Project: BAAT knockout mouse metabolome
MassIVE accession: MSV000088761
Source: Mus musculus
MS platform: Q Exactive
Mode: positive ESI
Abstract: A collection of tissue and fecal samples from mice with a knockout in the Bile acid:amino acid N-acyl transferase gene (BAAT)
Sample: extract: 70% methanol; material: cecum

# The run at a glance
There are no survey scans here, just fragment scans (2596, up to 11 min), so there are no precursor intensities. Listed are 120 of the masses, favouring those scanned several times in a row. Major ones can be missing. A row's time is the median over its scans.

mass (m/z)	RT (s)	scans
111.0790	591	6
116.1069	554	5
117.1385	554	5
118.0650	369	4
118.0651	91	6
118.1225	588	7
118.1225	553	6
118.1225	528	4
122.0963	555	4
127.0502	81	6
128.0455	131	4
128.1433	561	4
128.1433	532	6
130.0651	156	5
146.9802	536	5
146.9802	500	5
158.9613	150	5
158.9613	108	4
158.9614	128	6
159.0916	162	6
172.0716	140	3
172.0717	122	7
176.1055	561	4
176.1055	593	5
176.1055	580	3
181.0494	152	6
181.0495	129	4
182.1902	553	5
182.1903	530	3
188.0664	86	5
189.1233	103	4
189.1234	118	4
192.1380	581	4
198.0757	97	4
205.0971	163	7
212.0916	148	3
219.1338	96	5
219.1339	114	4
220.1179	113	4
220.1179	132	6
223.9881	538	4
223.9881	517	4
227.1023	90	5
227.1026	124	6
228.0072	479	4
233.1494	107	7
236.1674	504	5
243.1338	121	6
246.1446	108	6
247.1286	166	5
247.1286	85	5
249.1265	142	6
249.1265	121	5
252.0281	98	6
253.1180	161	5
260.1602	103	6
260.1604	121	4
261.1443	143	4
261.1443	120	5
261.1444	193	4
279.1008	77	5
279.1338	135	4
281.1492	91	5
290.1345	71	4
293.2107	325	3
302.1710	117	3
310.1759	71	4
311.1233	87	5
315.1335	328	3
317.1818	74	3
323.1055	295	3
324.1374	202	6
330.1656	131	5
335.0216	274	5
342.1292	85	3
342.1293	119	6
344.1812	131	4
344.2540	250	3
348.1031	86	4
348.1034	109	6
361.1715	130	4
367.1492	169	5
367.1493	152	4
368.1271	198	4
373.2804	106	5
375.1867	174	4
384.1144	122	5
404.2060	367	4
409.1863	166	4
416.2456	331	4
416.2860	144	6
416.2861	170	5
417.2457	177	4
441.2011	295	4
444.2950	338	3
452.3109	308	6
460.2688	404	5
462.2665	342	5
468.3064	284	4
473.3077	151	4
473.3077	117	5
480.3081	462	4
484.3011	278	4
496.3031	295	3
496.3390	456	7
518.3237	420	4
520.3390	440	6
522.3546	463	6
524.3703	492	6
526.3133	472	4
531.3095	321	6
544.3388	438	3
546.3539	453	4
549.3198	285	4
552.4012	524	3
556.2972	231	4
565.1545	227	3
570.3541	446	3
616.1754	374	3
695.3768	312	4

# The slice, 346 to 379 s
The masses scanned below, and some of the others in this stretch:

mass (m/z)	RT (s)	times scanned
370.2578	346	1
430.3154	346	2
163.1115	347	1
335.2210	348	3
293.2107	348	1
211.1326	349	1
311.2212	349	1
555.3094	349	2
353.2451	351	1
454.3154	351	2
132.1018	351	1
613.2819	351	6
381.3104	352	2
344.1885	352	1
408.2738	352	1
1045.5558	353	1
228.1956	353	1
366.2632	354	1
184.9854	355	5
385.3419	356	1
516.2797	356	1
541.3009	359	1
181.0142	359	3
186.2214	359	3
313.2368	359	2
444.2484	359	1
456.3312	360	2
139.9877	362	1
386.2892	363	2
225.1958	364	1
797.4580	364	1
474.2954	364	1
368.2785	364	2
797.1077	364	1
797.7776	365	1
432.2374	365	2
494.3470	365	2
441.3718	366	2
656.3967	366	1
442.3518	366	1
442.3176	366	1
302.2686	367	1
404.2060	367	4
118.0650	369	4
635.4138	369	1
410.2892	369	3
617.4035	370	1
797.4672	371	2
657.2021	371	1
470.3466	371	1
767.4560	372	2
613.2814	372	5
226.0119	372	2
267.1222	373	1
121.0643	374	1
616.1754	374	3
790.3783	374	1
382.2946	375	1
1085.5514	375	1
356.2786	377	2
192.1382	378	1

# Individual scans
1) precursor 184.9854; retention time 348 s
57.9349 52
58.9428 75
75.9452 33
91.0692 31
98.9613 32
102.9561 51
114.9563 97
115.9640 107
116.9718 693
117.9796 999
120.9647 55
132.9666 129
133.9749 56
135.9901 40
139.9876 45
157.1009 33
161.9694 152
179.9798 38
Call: Likely inorganic or metal-containing ion.

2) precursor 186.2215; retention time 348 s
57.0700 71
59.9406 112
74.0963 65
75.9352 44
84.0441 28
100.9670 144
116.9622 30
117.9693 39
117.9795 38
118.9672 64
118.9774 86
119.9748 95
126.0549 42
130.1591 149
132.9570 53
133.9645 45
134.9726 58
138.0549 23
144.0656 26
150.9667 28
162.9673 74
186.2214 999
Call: Composition C12H28N+; not identified further.

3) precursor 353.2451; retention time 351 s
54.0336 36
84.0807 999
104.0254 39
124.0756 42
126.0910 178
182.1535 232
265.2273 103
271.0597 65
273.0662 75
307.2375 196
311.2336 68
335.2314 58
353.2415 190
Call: Ion formula probably C19H33N2O4+.
Assigned peaks:
353.2415 = C19H33N2O4+ precursor
335.2314 = C19H31N2O3+
311.2336 = C17H31N2O3+
307.2375 = C18H31N2O2+
265.2273 = C16H29N2O+
182.1535 = C11H20NO+
126.0910 = C7H12NO+
124.0756 = C7H10NO+
84.0807 = C5H10N+

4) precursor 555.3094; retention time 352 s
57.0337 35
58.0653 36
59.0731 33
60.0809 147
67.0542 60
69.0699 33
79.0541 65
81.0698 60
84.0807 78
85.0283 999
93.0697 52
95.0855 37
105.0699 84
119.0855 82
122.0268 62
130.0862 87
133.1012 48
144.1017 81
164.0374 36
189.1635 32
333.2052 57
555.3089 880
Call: Tentative formulas, best first: C28H47N2O7S+, score 0.68. Under C28H47N2O7S+: assigned product ions: 333.2052 C20H29O4+, 144.1017 C7H14NO2+, 133.1012 C10H13+, 130.0862 C6H12NO2+, 122.0268 C3H8NO2S+, 119.0855 C9H11+, 105.0699 C8H9+, 93.0697 C7H9+, 85.0283 C4H5O2+, 84.0807 C5H10N+, 81.0698 C6H9+, 79.0541 C6H7+, 67.0542 C5H7+, 60.0809 C3H10N+.

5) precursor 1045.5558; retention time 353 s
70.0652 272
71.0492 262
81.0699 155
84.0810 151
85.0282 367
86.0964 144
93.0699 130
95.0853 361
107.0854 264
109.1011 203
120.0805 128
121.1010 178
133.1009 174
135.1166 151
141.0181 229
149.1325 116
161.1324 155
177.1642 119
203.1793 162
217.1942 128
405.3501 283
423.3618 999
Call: Small ions: 161.1324 C12H17+, 149.1325 C11H17+, 141.0181 C6H5O4+, 135.1166 C10H15+, 133.1009 C10H13+, 121.1010 C9H13+, 120.0805 C8H10N+, 109.1011 C8H13+, 107.0854 C8H11+, 95.0853 C7H11+, 93.0699 C7H9+, 86.0964 C5H12N+, 85.0282 C4H5O2+, 84.0810 C5H10N+, 81.0699 C6H9+, 71.0492 C4H7O+, 70.0652 C4H8N+.

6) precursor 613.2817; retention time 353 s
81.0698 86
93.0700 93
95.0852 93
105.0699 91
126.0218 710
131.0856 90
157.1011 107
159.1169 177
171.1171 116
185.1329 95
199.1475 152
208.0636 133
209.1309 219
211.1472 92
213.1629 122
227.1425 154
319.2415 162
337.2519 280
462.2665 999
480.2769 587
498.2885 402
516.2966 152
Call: Composition C26H49N2O10S2+; not identified further.
Assigned peaks:
516.2966 = C26H46NO7S+
227.1425 = C16H19O+
213.1629 = C16H21+
211.1472 = C16H19+
209.1309 = C8H21N2O2S+
208.0636 = C7H14NO4S+
199.1475 = C15H19+
185.1329 = C14H17+
171.1171 = C13H15+
159.1169 = C12H15+
157.1011 = C12H13+
131.0856 = C10H11+
126.0218 = C2H8NO3S+
105.0699 = C8H9+
95.0852 = C7H11+
93.0700 = C7H9+
81.0698 = C6H9+

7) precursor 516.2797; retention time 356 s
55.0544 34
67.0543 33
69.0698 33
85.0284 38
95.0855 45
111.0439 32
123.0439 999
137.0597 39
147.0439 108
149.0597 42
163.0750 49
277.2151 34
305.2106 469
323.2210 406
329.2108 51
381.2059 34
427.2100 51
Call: C25H42NO10+; most likely C25H38O10 as [M+NH4]+. No structure assigned.
Assigned peaks:
427.2100 = C25H31O6+
323.2210 = C19H31O4+
305.2106 = C19H29O3+
163.0750 = C10H11O2+
149.0597 = C9H9O2+
147.0439 = C9H7O2+
123.0439 = C7H7O2+
95.0855 = C7H11+

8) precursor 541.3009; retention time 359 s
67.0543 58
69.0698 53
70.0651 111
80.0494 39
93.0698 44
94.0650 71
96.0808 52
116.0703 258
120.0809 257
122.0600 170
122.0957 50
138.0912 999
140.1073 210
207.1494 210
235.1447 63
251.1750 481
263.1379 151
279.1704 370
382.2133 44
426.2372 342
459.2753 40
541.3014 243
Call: C29H41N4O6+; most likely C29H40N4O6 as [M+H]+. No structure assigned.
Assigned peaks:
541.3014 = C29H41N4O6+ precursor
426.2372 = C24H32N3O4+
279.1704 = C15H23N2O3+
263.1379 = C14H19N2O3+
251.1750 = C14H23N2O2+
235.1447 = C13H19N2O2+
207.1494 = C12H19N2O+
140.1073 = C8H14NO+
138.0912 = C8H12NO+
122.0957 = C8H12N+
122.0600 = C7H8NO+
120.0809 = C8H10N+
116.0703 = C5H10NO2+
96.0808 = C6H10N+
94.0650 = C6H8N+
93.0698 = C7H9+
70.0651 = C4H8N+
69.0698 = C5H9+
67.0543 = C5H7+

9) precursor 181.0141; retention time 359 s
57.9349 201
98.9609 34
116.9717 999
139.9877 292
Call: Likely inorganic or metal-containing ion.

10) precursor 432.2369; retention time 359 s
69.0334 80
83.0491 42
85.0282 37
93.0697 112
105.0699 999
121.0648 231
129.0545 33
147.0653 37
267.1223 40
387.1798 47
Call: Ion formula probably C24H34NO6+.
Assigned peaks:
387.1798 = C22H27O6+
267.1223 = C14H19O5+
121.0648 = C8H9O+
105.0699 = C8H9+
93.0697 = C7H9+
83.0491 = C5H7O+
69.0334 = C4H5O+

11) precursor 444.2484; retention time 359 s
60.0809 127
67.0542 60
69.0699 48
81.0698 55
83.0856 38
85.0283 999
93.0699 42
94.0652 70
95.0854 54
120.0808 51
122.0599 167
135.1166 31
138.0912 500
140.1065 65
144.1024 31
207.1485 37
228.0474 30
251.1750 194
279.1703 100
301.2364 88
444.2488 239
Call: Tentative formulas, best first: C24H34N3O5+, score 0.73. Top candidate: [M+H]+ of C24H33N3O5. Under C24H34N3O5+: assigned ions: 279.1703 C15H23N2O3+, 251.1750 C14H23N2O2+, 140.1065 C8H14NO+, 138.0912 C8H12NO+, 122.0599 C7H8NO+, 120.0808 C8H10N+, 95.0854 C7H11+, 94.0652 C6H8N+, 93.0699 C7H9+, 85.0283 C4H5O2+, 81.0698 C6H9+, 69.0699 C5H9+, 67.0542 C5H7+, 60.0809 C3H10N+.

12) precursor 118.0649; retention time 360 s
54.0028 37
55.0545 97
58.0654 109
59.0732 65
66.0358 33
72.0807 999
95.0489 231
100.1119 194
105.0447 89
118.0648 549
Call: Composition C8H8N+; not identified further.

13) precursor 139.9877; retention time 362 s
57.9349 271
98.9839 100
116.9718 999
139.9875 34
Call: Likely inorganic or metal-containing ion.

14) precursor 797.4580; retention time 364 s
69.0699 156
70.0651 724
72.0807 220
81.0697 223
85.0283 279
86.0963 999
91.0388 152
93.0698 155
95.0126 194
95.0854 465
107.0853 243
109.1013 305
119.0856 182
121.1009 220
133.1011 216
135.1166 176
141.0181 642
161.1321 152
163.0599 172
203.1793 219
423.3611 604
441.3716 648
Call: Small ions: 163.0599 C6H11O5+, 161.1321 C12H17+, 141.0181 C6H5O4+, 135.1166 C10H15+, 133.1011 C10H13+, 121.1009 C9H13+, 119.0856 C9H11+, 109.1013 C8H13+, 107.0853 C8H11+, 95.0854 C7H11+, 95.0126 C5H3O2+, 93.0698 C7H9+, 91.0388 C3H7O3+, 86.0963 C5H12N+, 85.0283 C4H5O2+, 81.0697 C6H9+, 72.0807 C4H10N+, 70.0651 C4H8N+, 69.0699 C5H9+.

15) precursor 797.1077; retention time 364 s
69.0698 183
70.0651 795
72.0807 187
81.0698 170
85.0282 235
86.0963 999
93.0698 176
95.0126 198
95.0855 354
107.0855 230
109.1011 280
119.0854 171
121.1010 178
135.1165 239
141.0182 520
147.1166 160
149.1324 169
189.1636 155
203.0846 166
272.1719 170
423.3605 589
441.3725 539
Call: Small ions: 149.1324 C11H17+, 147.1166 C11H15+, 141.0182 C6H5O4+, 135.1165 C10H15+, 121.1010 C9H13+, 119.0854 C9H11+, 109.1011 C8H13+, 107.0855 C8H11+, 95.0855 C7H11+, 95.0126 C5H3O2+, 93.0698 C7H9+, 86.0963 C5H12N+, 85.0282 C4H5O2+, 81.0698 C6H9+, 72.0807 C4H10N+, 70.0651 C4H8N+, 69.0698 C5H9+.

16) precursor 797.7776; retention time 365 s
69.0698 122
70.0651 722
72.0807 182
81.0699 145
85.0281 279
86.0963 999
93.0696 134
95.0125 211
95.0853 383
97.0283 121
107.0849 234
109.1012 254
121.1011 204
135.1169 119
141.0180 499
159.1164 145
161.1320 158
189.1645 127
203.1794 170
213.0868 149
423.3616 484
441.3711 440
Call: Small ions: 161.1320 C12H17+, 159.1164 C12H15+, 141.0180 C6H5O4+, 135.1169 C10H15+, 121.1011 C9H13+, 109.1012 C8H13+, 107.0849 C8H11+, 97.0283 C5H5O2+, 95.0853 C7H11+, 95.0125 C5H3O2+, 93.0696 C7H9+, 86.0963 C5H12N+, 85.0281 C4H5O2+, 81.0699 C6H9+, 72.0807 C4H10N+, 70.0651 C4H8N+, 69.0698 C5H9+.

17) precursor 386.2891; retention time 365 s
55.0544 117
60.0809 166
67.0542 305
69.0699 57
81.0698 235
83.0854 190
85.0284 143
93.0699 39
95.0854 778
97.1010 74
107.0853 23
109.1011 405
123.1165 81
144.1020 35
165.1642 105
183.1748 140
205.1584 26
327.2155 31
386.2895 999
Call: Composition C21H40NO5+; not identified further. Likely class: Fatty Acyls.
Assigned peaks:
386.2895 = C21H40NO5+ precursor
183.1748 = C12H23O+
165.1642 = C12H21+
144.1020 = C7H14NO2+
123.1165 = C9H15+
109.1011 = C8H13+
97.1010 = C7H13+
95.0854 = C7H11+
93.0699 = C7H9+
85.0284 = C4H5O2+
83.0854 = C6H11+
81.0698 = C6H9+
69.0699 = C5H9+
67.0542 = C5H7+
60.0809 = C3H10N+
55.0544 = C4H7+

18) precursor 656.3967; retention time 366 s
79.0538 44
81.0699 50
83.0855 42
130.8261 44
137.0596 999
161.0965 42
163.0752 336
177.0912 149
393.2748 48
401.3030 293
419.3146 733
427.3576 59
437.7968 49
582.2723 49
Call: Small ions: 81.0699 C6H9+.

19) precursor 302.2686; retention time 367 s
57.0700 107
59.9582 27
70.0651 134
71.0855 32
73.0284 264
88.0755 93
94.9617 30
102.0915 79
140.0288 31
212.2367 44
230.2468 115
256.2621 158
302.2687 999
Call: C17H36NO3+; most likely C17H35NO3 as [M+H]+. No structure assigned.
Assigned peaks:
302.2687 = C17H36NO3+ precursor
230.2468 = C14H32NO+
212.2367 = C14H30N+
102.0915 = C5H12NO+
88.0755 = C4H10NO+
73.0284 = C3H5O2+
71.0855 = C5H11+
70.0651 = C4H8N+
57.0700 = C4H9+

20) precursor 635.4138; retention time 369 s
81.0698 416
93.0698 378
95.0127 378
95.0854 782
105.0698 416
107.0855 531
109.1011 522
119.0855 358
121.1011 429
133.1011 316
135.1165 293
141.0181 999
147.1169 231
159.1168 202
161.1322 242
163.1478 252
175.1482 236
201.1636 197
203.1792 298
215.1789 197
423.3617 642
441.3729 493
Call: C36H59O9+; most likely C36H58O9 as [M+H]+. No structure assigned.
Assigned peaks:
441.3729 = C30H49O2+
423.3617 = C30H47O+
215.1789 = C16H23+
203.1792 = C15H23+
201.1636 = C15H21+
175.1482 = C13H19+
163.1478 = C12H19+
161.1322 = C12H17+
159.1168 = C12H15+
147.1169 = C11H15+
141.0181 = C6H5O4+
135.1165 = C10H15+
133.1011 = C10H13+
121.1011 = C9H13+
119.0855 = C9H11+
109.1011 = C8H13+
107.0855 = C8H11+
105.0698 = C8H9+
95.0854 = C7H11+
95.0127 = C5H3O2+
93.0698 = C7H9+
81.0698 = C6H9+
Ranked candidates for C36H58O9 [M+H]+:
soyasapogenol B 3-O-beta-glucuronide, CC1(C)CC(O)C2(C)CCC3(C)C(=CCC4C5(C)CCC(OC6OC(C(=O)O)C(O)C(O)C6O)C(C)(CO)C5CCC43C)C2C1 0.17
other 0.83

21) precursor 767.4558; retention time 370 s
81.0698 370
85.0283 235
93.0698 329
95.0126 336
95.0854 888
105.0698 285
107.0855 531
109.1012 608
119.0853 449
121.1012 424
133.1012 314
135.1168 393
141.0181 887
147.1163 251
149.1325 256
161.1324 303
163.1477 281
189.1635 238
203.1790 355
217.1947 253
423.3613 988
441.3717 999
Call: Likely Soyasaponin IV, CC1(C)CC(O)C2(C)CCC3(C)C(=CCC4C5(C)CCC(OC6OC(C(=O)O)C(O)C(O)C6OC6OCC(O)C(O)C6O)C(C)(CO)C5CCC43C)C2C1 or a close isomer (C41H66O13, [M+H]+). Likely class: Prenol lipids.
Assigned peaks:
441.3717 = C30H49O2+
423.3613 = C30H47O+
217.1947 = C16H25+
203.1790 = C15H23+
189.1635 = C14H21+
163.1477 = C12H19+
161.1324 = C12H17+
149.1325 = C11H17+
147.1163 = C11H15+
141.0181 = C6H5O4+
135.1168 = C10H15+
133.1012 = C10H13+
121.1012 = C9H13+
119.0853 = C9H11+
109.1012 = C8H13+
107.0855 = C8H11+
105.0698 = C8H9+
95.0854 = C7H11+
95.0126 = C5H3O2+
93.0698 = C7H9+
85.0283 = C4H5O2+
81.0698 = C6H9+
Ranked candidates for C41H66O13 [M+H]+:
Soyasaponin IV, CC1(C)CC(O)C2(C)CCC3(C)C(=CCC4C5(C)CCC(OC6OC(C(=O)O)C(O)C(O)C6OC6OCC(O)C(O)C6O)C(C)(CO)C5CCC43C)C2C1 0.18
other 0.82

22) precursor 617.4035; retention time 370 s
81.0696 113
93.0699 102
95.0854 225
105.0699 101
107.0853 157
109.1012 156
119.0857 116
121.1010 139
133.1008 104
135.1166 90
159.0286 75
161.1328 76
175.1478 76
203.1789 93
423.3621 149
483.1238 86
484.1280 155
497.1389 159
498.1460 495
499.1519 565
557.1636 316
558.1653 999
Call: Ion formula probably C36H57O8+.

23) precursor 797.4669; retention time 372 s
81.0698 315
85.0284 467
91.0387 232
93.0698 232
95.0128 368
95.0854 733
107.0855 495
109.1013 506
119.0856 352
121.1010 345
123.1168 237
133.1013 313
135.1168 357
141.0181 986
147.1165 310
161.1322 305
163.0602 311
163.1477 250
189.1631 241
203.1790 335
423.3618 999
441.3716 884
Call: [M+H]+ of C42H68O14; a weak lead is Soyasaponin III, CC1(C)CC(O)C2(C)CCC3(C)C(=CCC4C5(C)CCC(OC6OC(C(=O)O)C(O)C(O)C6OC6OC(CO)C(O)C(O)C6O)C(C)(CO)C5CCC43C)C2C1 or something close to it.
Assigned peaks:
441.3716 = C30H49O2+
423.3618 = C30H47O+
203.1790 = C15H23+
189.1631 = C14H21+
163.1477 = C12H19+
163.0602 = C6H11O5+
161.1322 = C12H17+
147.1165 = C11H15+
141.0181 = C6H5O4+
135.1168 = C10H15+
133.1013 = C10H13+
123.1168 = C9H15+
121.1010 = C9H13+
119.0856 = C9H11+
109.1013 = C8H13+
107.0855 = C8H11+
95.0854 = C7H11+
95.0128 = C5H3O2+
93.0698 = C7H9+
91.0387 = C3H7O3+
85.0284 = C4H5O2+
81.0698 = C6H9+
Ranked candidates for C42H68O14 [M+H]+:
Soyasaponin III, CC1(C)CC(O)C2(C)CCC3(C)C(=CCC4C5(C)CCC(OC6OC(C(=O)O)C(O)C(O)C6OC6OC(CO)C(O)C(O)C6O)C(C)(CO)C5CCC43C)C2C1 0.29
other 0.71

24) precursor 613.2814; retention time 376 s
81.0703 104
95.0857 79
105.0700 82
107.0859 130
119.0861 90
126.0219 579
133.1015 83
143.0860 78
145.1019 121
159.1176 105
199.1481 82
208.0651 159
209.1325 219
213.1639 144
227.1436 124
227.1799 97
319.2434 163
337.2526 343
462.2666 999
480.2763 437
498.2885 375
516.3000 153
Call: Composition C26H49N2O10S2+; not identified further. Likely class: Steroids and steroid derivatives.
Assigned peaks:
516.3000 = C26H46NO7S+
227.1799 = C17H23+
227.1436 = C16H19O+
213.1639 = C16H21+
199.1481 = C15H19+
159.1176 = C12H15+
145.1019 = C11H13+
143.0860 = C11H11+
133.1015 = C10H13+
126.0219 = C2H8NO3S+
119.0861 = C9H11+
107.0859 = C8H11+
105.0700 = C8H9+
95.0857 = C7H11+
81.0703 = C6H9+

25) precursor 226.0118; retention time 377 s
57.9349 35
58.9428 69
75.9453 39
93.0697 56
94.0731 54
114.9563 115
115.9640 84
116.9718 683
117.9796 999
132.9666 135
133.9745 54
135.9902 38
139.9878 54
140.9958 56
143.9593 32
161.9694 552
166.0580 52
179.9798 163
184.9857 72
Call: Likely inorganic or metal-containing ion.

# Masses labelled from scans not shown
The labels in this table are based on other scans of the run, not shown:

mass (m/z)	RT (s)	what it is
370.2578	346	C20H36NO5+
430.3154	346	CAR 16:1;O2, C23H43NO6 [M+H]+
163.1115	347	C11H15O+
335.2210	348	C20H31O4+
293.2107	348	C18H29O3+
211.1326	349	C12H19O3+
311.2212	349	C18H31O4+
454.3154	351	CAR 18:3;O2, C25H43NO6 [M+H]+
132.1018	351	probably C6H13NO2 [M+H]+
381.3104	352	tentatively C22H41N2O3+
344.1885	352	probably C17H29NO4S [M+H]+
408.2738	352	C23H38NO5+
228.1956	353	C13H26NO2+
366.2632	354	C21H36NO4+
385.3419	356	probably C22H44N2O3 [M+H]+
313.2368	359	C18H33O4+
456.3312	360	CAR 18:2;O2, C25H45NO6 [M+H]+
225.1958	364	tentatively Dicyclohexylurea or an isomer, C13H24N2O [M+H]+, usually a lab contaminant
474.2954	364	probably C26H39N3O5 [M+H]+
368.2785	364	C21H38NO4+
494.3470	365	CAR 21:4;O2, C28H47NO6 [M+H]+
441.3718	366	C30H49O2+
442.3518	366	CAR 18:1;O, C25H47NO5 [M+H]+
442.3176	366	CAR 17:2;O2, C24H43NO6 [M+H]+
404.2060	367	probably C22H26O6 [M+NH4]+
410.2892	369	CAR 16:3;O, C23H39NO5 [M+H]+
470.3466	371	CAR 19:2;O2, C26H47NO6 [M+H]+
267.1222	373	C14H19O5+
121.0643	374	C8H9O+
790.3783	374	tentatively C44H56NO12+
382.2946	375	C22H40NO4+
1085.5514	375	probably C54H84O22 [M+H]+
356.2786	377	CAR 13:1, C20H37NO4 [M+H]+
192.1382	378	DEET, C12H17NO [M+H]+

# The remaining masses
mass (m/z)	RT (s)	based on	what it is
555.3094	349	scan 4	not assigned
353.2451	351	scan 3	tentatively C19H33N2O4+
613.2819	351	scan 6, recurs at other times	C26H49N2O10S2+ (perhaps background, or a peak's tail)
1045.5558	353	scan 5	not assigned
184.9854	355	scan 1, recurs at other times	probably an inorganic or metal-containing ion (perhaps background, or a peak's tail)
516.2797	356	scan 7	probably C25H38O10 [M+NH4]+
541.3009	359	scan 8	probably C29H40N4O6 [M+H]+
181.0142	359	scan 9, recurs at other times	probably an inorganic or metal-containing ion (perhaps background, or a peak's tail)
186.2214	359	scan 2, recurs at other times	probably C12H28N+ (perhaps background, or a peak's tail)
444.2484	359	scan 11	not assigned
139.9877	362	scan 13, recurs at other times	probably an inorganic or metal-containing ion (perhaps background, or a peak's tail)
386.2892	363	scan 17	C21H40NO5+
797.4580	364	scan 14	not assigned
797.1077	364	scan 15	not assigned
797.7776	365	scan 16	not assigned
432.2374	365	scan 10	tentatively C24H34NO6+
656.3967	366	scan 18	not assigned
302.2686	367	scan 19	probably C17H35NO3 [M+H]+
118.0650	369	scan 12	probably C8H8N+
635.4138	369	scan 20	probably C36H58O9 [M+H]+
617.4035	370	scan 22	tentatively C36H57O8+
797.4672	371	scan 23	tentatively Soyasaponin III or an isomer, C42H68O14 [M+H]+
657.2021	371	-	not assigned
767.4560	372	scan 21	likely Soyasaponin IV or an isomer, C41H66O13 [M+H]+
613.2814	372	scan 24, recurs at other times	C26H49N2O10S2+ (perhaps background, or a peak's tail)
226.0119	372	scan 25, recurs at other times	probably an inorganic or metal-containing ion (perhaps background, or a peak's tail)
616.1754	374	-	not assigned